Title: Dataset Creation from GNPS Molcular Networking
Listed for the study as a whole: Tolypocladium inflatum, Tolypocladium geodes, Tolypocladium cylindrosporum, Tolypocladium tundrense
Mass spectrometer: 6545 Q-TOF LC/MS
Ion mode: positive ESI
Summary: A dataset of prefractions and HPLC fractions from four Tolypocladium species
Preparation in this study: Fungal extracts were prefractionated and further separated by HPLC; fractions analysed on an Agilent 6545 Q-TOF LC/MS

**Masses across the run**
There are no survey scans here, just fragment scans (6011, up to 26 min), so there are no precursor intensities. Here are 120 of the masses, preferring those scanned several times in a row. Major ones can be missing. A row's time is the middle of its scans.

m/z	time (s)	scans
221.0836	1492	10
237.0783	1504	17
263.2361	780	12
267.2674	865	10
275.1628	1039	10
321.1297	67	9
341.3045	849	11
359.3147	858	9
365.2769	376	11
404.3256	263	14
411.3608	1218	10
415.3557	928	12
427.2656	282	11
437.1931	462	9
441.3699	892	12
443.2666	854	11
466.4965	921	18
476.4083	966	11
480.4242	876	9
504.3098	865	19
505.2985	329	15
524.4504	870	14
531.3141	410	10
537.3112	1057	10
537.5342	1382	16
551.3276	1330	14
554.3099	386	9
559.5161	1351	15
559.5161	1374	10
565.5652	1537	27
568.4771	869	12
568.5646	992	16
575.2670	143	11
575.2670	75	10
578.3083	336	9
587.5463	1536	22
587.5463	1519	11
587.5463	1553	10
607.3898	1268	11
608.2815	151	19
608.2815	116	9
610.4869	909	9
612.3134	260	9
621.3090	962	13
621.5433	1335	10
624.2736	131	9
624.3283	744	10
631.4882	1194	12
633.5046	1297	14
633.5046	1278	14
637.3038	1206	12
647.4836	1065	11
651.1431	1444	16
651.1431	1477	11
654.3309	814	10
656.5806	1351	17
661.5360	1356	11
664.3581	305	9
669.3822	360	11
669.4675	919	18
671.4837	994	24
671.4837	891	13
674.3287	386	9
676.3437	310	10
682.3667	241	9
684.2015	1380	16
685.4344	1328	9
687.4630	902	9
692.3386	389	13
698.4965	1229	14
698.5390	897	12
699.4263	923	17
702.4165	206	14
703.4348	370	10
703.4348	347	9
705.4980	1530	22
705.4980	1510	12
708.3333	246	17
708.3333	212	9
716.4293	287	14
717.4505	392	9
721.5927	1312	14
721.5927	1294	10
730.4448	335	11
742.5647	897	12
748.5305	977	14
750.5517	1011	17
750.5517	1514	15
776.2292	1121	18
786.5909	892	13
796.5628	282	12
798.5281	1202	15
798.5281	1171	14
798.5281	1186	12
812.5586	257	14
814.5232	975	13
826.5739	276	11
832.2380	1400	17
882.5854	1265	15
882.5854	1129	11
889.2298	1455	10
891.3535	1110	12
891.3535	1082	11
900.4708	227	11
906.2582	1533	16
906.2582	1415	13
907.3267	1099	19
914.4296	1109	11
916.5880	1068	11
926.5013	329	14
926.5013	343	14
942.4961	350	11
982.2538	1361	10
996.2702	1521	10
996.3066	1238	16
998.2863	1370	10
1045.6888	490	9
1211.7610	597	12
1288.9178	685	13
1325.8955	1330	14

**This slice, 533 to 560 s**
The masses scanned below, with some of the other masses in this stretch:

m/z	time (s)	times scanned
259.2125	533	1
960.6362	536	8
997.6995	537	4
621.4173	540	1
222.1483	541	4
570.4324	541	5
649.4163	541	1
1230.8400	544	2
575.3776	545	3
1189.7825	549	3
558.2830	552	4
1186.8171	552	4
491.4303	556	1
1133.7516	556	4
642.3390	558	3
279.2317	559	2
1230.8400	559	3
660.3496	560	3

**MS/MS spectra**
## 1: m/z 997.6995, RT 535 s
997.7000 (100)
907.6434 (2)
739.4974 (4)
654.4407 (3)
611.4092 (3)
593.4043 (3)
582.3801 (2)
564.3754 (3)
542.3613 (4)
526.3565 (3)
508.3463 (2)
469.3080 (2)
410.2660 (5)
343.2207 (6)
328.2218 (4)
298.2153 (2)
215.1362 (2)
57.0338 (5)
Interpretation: Fragments with one fitting formula: 57.0338 C3H5O+.

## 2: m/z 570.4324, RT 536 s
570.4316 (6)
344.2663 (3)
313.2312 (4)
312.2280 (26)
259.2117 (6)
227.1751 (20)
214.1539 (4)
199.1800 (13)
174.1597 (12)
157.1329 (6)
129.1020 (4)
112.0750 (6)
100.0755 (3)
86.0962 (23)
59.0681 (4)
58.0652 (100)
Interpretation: Ion formula probably C28H56N7O5+.
Peak formulas, by exact mass:
m/z 58.0652 C3H8N+
m/z 86.0962 C5H12N+
m/z 112.0750 C6H10NO+
m/z 129.1020 C6H13N2O+
m/z 157.1329 C8H17N2O+
m/z 174.1597 C8H20N3O+
m/z 199.1800 C11H23N2O+
m/z 227.1751 C12H23N2O2+
m/z 259.2117 C12H27N4O2+
m/z 312.2280 C16H30N3O3+
m/z 570.4316 C28H56N7O5+ precursor

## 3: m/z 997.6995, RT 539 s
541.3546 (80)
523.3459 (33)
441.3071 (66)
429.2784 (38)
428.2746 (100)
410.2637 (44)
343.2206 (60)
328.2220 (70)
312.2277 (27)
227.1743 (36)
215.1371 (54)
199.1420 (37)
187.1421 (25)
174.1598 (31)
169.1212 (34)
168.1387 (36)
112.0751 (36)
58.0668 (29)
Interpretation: Fragments with one fitting formula: 174.1598 C8H20N3O+, 168.1387 C10H18NO+.

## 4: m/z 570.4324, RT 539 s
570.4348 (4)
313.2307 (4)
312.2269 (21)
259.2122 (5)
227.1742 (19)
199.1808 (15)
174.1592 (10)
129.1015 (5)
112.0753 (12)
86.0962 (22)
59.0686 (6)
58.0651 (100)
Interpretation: Ion formula probably C28H56N7O5+.
Peak formulas, by exact mass:
m/z 58.0651 C3H8N+
m/z 86.0962 C5H12N+
m/z 112.0753 C6H10NO+
m/z 129.1015 C6H13N2O+
m/z 174.1592 C8H20N3O+
m/z 199.1808 C11H23N2O+
m/z 227.1742 C12H23N2O2+
m/z 259.2122 C12H27N4O2+
m/z 312.2269 C16H30N3O3+
m/z 570.4348 C28H56N7O5+ precursor

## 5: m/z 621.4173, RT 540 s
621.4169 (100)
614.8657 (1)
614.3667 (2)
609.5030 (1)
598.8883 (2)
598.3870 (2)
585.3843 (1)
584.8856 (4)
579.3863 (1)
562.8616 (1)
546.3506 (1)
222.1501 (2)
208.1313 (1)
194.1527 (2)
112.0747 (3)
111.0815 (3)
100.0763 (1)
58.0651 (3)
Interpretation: Fragments with one fitting formula: 100.0763 C5H10NO+, 58.0651 C3H8N+.

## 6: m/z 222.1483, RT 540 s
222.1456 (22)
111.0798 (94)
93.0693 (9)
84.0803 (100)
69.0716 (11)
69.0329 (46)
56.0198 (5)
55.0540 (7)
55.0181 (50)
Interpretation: Ion formula probably C13H20NO2+. Possibly formed in the source.
Peak formulas, by exact mass:
m/z 55.0181 C3H3O+
m/z 55.0540 C4H7+
m/z 69.0329 C4H5O+
m/z 84.0803 C5H10N+
m/z 93.0693 C7H9+
m/z 111.0798 C7H11O+

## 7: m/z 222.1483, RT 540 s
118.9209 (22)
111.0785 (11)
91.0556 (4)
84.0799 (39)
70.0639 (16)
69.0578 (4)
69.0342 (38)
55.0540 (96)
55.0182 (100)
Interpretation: Ion formula probably C13H20NO2+.
Peak formulas, by exact mass:
m/z 55.0182 C3H3O+
m/z 55.0540 C4H7+
m/z 69.0342 C4H5O+
m/z 84.0799 C5H10N+

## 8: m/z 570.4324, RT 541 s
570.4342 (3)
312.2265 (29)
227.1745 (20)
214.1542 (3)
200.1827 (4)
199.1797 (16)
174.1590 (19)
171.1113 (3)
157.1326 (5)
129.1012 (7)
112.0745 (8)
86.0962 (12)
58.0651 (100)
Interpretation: Ion formula probably C28H56N7O5+.
Peak formulas, by exact mass:
m/z 58.0651 C3H8N+
m/z 86.0962 C5H12N+
m/z 129.1012 C6H13N2O+
m/z 157.1326 C8H17N2O+
m/z 174.1590 C8H20N3O+
m/z 199.1797 C11H23N2O+
m/z 227.1745 C12H23N2O2+
m/z 570.4342 C28H56N7O5+ precursor

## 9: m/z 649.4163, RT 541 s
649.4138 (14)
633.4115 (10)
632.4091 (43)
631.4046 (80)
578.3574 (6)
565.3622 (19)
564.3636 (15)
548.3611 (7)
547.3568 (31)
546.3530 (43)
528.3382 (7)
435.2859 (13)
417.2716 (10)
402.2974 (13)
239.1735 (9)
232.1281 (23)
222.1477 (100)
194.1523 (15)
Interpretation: Ion formula probably C34H57N4O8+.
Peak formulas, by exact mass:
m/z 194.1523 C10H18N4+•
m/z 222.1477 C13H20NO2+
m/z 232.1281 C9H18N3O4+
m/z 435.2859 C24H39N2O5+
m/z 546.3530 C30H48N3O6+
m/z 564.3636 C30H50N3O7+
m/z 578.3574 C34H48N3O5+
m/z 631.4046 C34H55N4O7+
m/z 649.4138 C34H57N4O8+ precursor

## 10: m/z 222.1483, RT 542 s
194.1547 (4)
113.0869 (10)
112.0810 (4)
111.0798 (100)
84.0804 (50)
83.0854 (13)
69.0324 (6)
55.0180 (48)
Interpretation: Composition C13H20NO2+; not identified further. Possibly formed in the source.
Peak formulas, by exact mass:
m/z 55.0180 C3H3O+
m/z 69.0324 C4H5O+
m/z 83.0854 C6H11+
m/z 84.0804 C5H10N+
m/z 111.0798 C7H11O+
m/z 194.1547 C12H20NO+

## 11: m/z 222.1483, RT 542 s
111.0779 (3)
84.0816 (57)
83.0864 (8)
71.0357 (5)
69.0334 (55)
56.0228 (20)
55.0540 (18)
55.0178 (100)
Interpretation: Ion formula probably C13H20NO2+.
Peak formulas, by exact mass:
m/z 55.0178 C3H3O+
m/z 55.0540 C4H7+
m/z 69.0334 C4H5O+
m/z 83.0864 C6H11+
m/z 84.0816 C5H10N+

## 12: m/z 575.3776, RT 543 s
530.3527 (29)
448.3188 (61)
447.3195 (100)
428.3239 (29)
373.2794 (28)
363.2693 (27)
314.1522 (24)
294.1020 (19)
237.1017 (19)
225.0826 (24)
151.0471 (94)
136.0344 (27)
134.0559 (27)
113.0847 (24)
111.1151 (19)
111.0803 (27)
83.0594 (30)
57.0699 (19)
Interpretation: Likely formula C29H52N4O6 ([M+Na]+, ion C29H52N4NaO6+). This scan alone may not settle the call.
Peak formulas, by exact mass:
m/z 57.0699 C4H9+
m/z 83.0594 C4H7N2+
m/z 111.0803 C7H11O+
m/z 134.0559 C3H8N3O3+
m/z 151.0471 C5H8N2NaO2+
m/z 225.0826 C5H13N4O6+
m/z 237.1017 C15H13N2O+
m/z 363.2693 C26H35O+
m/z 530.3527 C28H49N3NaO5+

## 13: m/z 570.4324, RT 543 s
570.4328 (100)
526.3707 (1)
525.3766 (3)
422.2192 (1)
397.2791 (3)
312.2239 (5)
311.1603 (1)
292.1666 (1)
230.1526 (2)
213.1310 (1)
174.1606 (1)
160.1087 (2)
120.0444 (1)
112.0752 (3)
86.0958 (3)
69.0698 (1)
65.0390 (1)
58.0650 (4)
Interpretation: Mass differences fit C2H7N to 525.3766. Fragments with one fitting formula: 174.1606 C8H20N3O+, 86.0958 C5H12N+, 69.0698 C5H9+, 65.0390 C5H5+, 58.0650 C3H8N+. Possible markers: 86.0958 (leucine or isoleucine immonium).

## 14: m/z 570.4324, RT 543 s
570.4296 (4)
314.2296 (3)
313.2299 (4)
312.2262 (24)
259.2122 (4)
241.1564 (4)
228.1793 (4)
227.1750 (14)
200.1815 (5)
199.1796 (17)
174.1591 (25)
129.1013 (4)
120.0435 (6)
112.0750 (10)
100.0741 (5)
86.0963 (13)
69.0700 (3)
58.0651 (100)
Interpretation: Ion formula probably C28H56N7O5+.
Peak formulas, by exact mass:
m/z 58.0651 C3H8N+
m/z 86.0963 C5H12N+
m/z 112.0750 C6H10NO+
m/z 120.0435 C7H6NO+
m/z 174.1591 C8H20N3O+
m/z 199.1796 C11H23N2O+
m/z 227.1750 C12H23N2O2+
m/z 570.4296 C28H56N7O5+ precursor

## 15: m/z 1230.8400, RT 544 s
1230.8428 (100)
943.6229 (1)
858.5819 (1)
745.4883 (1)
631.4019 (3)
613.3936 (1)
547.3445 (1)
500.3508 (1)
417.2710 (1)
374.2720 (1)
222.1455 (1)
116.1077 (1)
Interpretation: Ion formula probably C63H112N11O13+.
Peak formulas, by exact mass:
m/z 116.1077 C6H14NO+
m/z 1230.8428 C63H112N11O13+ precursor
Ranked candidates for C63H111N11O13 [M+H]+:
C=C1C(=O)N(C)C(CC(C)(C)O)C(=O)NC(C(C)C)C(=O)N(C)C(CC(C)C)C(=O)NC(C)C(=O)NC(C)C(=O)N(C)C(CC(C)C)C(=O)N(C)C(CC(C)C)C(=O)N(C)C(C(C)C)C(=O)N(C)C(C(O)C(C)CC=CC)C(=O)NC(CC)C(=O)N1C, p=0.16
C=CCOC(C)C1C(=O)NC(C(C)C)C(=O)N(C)C(CC(C)C)C(=O)NC(C)C(=O)NC(C)C(=O)N(C)C(CC(C)C)C(=O)N(C)C(CC(C)C)C(=O)N(C)C(C(C)C)C(=O)N(C)C(C(O)C(C)CC=CC)C(=O)NC(CC)C(=O)N(C)CC(=O)N1C, p=0.07
CC=CCC(C)C(O)C1C(=O)NC(CC)C(=O)N(C)C(C)C(=O)N(C)C(C(C)COC)C(=O)NC(C(C)C)C(=O)N(C)C(CCC(C)C)C(=O)NC(C)C(=O)N2C(C)C(=O)N2C(CC(C)C)C(=O)N(C)C(CC(C)C)C(=O)N(C)C(C(C)C)C(=O)N1C, p=0.07
CCC1NC(=O)C(C(O)C(C)CC=CC(C)=O)N(C)C(=O)C(C(C)C)N(C)C(=O)C(CC(C)C)N(C)C(=O)C(CC(C)C)N(C)C(=O)C(C)NC(=O)C(C)NC(=O)C(CC(C)C)N(C)C(=O)C(C(C)C)NC(=O)C(CC(C)C)N(C)C(=O)CN(C)C1=O, p=0.05
C=CC=CCC(C)C(O)C1C(=O)NC(CC)C(=O)N(C)CC(=O)N(C)C(CC(C)(C)O)C(=O)NC(C(C)C)C(=O)N(C)C(CC(C)C)C(=O)NC(C)C(=O)NC(C)C(=O)N(C)C(CC(C)C)C(=O)N(C)C(CC(C)C)C(=O)N(C)C(C(C)C)C(=O)N1C, p=0.05
other, p=0.60

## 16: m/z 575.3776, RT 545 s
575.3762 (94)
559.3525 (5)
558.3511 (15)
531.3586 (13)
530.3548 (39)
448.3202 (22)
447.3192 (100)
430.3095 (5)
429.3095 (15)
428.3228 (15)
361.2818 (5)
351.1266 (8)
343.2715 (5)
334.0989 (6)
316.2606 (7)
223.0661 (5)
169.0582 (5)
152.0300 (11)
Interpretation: Likely formula C29H52N4O6 ([M+Na]+, ion C29H52N4NaO6+).
Peak formulas, by exact mass:
m/z 169.0582 C5H10N2NaO3+
m/z 223.0661 C5H11N4O6+
m/z 334.0989 C13H17N3NaO6+
m/z 351.1266 C13H20N4NaO6+
m/z 428.3228 C24H43N3NaO2+
m/z 530.3548 C28H49N3NaO5+
m/z 558.3511 C29H49N3NaO6+
m/z 575.3762 C29H52N4NaO6+ precursor

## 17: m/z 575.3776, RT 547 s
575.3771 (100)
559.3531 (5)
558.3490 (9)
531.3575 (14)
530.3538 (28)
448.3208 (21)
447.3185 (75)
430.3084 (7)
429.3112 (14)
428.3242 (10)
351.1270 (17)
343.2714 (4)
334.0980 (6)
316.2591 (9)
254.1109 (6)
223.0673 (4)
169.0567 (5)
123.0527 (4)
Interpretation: Likely formula C29H52N4O6 ([M+Na]+, ion C29H52N4NaO6+).
Peak formulas, by exact mass:
m/z 123.0527 C4H8N2NaO+
m/z 254.1109 C9H17N3NaO4+
m/z 351.1270 C13H20N4NaO6+
m/z 429.3112 C26H41N2O3+
m/z 530.3538 C28H49N3NaO5+
m/z 558.3490 C29H49N3NaO6+
m/z 575.3771 C29H52N4NaO6+ precursor

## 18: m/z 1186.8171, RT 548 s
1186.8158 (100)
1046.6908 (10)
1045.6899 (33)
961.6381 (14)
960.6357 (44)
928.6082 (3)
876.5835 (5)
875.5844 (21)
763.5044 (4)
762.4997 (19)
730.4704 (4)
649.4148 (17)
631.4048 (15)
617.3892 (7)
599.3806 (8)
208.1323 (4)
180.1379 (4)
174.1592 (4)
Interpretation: Ion formula probably C61H108N11O12+. Likely class: Peptidomimetics.
Peak formulas, by exact mass:
m/z 174.1592 C8H20N3O+
m/z 180.1379 C11H18NO+
m/z 208.1323 C12H18NO2+
m/z 960.6357 C50H86N7O11+
m/z 1186.8158 C61H108N11O12+ precursor

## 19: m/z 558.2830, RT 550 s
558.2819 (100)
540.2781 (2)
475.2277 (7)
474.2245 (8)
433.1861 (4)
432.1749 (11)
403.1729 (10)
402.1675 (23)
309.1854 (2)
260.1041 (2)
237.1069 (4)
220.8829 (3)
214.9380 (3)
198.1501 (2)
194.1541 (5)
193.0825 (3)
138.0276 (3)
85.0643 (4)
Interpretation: No confident match or formula.

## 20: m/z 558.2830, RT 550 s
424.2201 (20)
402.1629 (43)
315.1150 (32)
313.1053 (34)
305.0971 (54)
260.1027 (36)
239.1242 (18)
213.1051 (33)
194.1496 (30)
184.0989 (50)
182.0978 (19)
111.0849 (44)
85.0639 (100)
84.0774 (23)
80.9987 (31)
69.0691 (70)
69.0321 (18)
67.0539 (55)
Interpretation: Fragments with one fitting formula: 69.0691 C5H9+, 67.0539 C5H7+.

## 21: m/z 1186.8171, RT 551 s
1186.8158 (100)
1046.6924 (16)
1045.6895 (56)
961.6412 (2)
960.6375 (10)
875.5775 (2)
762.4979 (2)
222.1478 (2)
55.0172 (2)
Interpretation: Likely formula C61H107N11O12 ([M+H]+, ion C61H108N11O12+).
Peak formulas, by exact mass:
m/z 960.6375 C50H86N7O11+
m/z 1186.8158 C61H108N11O12+ precursor
Ranked candidates:
CCC(=O)C=CCC(C)CC(NC(=O)C1CC(C)CN1C(=O)C=CC(C)CC)C(=O)NC(C(=O)NC(C)(C)C(=O)NC(CC(C)C)C(=O)NC(CC(C)C)C(=O)NC(C)(C)C(=O)NC(C)(C)C(=O)NCCC(=O)NC(C)CNC)C(O)C(C)C as [M+H]+, p=0.39
Leucinostatin B, CCC(=O)CC(O)CC(C)CC(NC(=O)C1CC(C)CN1C(=O)C=CC(C)CC)C(=O)NC(C(=O)NC(C)(C)C(=O)NC(CC(C)C)C(=O)NC(CC(C)C)C(=O)NC(C)(C)C(=O)NC(C)(C)C(=O)NCCC(=O)NC(C)CNC)C(O)C(C)C as [M+H-H2O]+, p=0.08
other, p=0.53

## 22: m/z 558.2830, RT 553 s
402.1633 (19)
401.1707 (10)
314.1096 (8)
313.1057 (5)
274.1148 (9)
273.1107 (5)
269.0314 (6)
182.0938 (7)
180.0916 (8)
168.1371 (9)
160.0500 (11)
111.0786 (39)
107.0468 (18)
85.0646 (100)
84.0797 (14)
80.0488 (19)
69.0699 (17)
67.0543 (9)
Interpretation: Fragments with one fitting formula: 84.0797 C5H10N+, 80.0488 C5H6N+, 69.0699 C5H9+, 67.0543 C5H7+.

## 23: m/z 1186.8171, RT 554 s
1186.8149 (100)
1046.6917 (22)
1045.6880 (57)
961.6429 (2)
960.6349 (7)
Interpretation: Likely formula C61H107N11O12 ([M+H]+, ion C61H108N11O12+).
Peak formulas, by exact mass:
m/z 960.6349 C50H86N7O11+
m/z 1186.8149 C61H108N11O12+ precursor
Ranked candidates:
CCC(=O)C=CCC(C)CC(NC(=O)C1CC(C)CN1C(=O)C=CC(C)CC)C(=O)NC(C(=O)NC(C)(C)C(=O)NC(CC(C)C)C(=O)NC(CC(C)C)C(=O)NC(C)(C)C(=O)NC(C)(C)C(=O)NCCC(=O)NC(C)CNC)C(O)C(C)C as [M+H]+, p=0.39
Leucinostatin B, CCC(=O)CC(O)CC(C)CC(NC(=O)C1CC(C)CN1C(=O)C=CC(C)CC)C(=O)NC(C(=O)NC(C)(C)C(=O)NC(CC(C)C)C(=O)NC(CC(C)C)C(=O)NC(C)(C)C(=O)NC(C)(C)C(=O)NCCC(=O)NC(C)CNC)C(O)C(C)C as [M+H-H2O]+, p=0.08
other, p=0.53

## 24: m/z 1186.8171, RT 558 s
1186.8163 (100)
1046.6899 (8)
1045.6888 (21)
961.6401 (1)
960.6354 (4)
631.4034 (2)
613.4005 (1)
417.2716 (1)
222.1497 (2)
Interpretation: [M+H]+ of C61H107N11O12; a weak lead is CCC(=O)C=CCC(C)CC(NC(=O)C1CC(C)CN1C(=O)C=CC(C)CC)C(=O)NC(C(=O)NC(C)(C)C(=O)NC(CC(C)C)C(=O)NC(CC(C)C)C(=O)NC(C)(C)C(=O)NC(C)(C)C(=O)NCCC(=O)NC(C)CNC)C(O)C(C)C or something close to it.
Peak formulas, by exact mass:
m/z 222.1497 C13H20NO2+
m/z 960.6354 C50H86N7O11+
m/z 1186.8163 C61H108N11O12+ precursor
Ranked candidates:
CCC(=O)C=CCC(C)CC(NC(=O)C1CC(C)CN1C(=O)C=CC(C)CC)C(=O)NC(C(=O)NC(C)(C)C(=O)NC(CC(C)C)C(=O)NC(CC(C)C)C(=O)NC(C)(C)C(=O)NC(C)(C)C(=O)NCCC(=O)NC(C)CNC)C(O)C(C)C as [M+H]+, p=0.39
Leucinostatin B, CCC(=O)CC(O)CC(C)CC(NC(=O)C1CC(C)CN1C(=O)C=CC(C)CC)C(=O)NC(C(=O)NC(C)(C)C(=O)NC(CC(C)C)C(=O)NC(CC(C)C)C(=O)NC(C)(C)C(=O)NC(C)(C)C(=O)NCCC(=O)NC(C)CNC)C(O)C(C)C as [M+H-H2O]+, p=0.08
other, p=0.53

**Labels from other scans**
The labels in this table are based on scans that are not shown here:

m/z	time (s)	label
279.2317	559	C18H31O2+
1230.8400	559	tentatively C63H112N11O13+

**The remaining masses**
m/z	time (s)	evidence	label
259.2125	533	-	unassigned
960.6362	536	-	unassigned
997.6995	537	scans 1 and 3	unassigned
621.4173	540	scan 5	unassigned
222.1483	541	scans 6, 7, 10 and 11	tentatively C13H20NO2+
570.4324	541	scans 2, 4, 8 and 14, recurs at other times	tentatively C28H56N7O5+ (perhaps background, or a peak's tail)
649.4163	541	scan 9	tentatively C34H57N4O8+
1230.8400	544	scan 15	tentatively C63H112N11O13+
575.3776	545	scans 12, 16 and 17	probably C29H52N4O6 [M+Na]+
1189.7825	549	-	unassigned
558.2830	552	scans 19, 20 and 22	unassigned
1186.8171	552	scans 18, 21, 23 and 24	tentatively CCC(=O)C=CCC(C)CC(NC(=O)C1CC(C)CN1C(=O)C=CC(C)CC)C(=O)NC(C(=O)NC(C)(C)C(=O)NC(CC(C)C)C(=O)NC(CC(C)C)C(=O)NC(C)(C)C(=O)NC(C)(C)C(=O)NCCC(=O)NC(C)CNC)C(O)C(C)C or an isomer, C61H107N11O12 [M+H]+
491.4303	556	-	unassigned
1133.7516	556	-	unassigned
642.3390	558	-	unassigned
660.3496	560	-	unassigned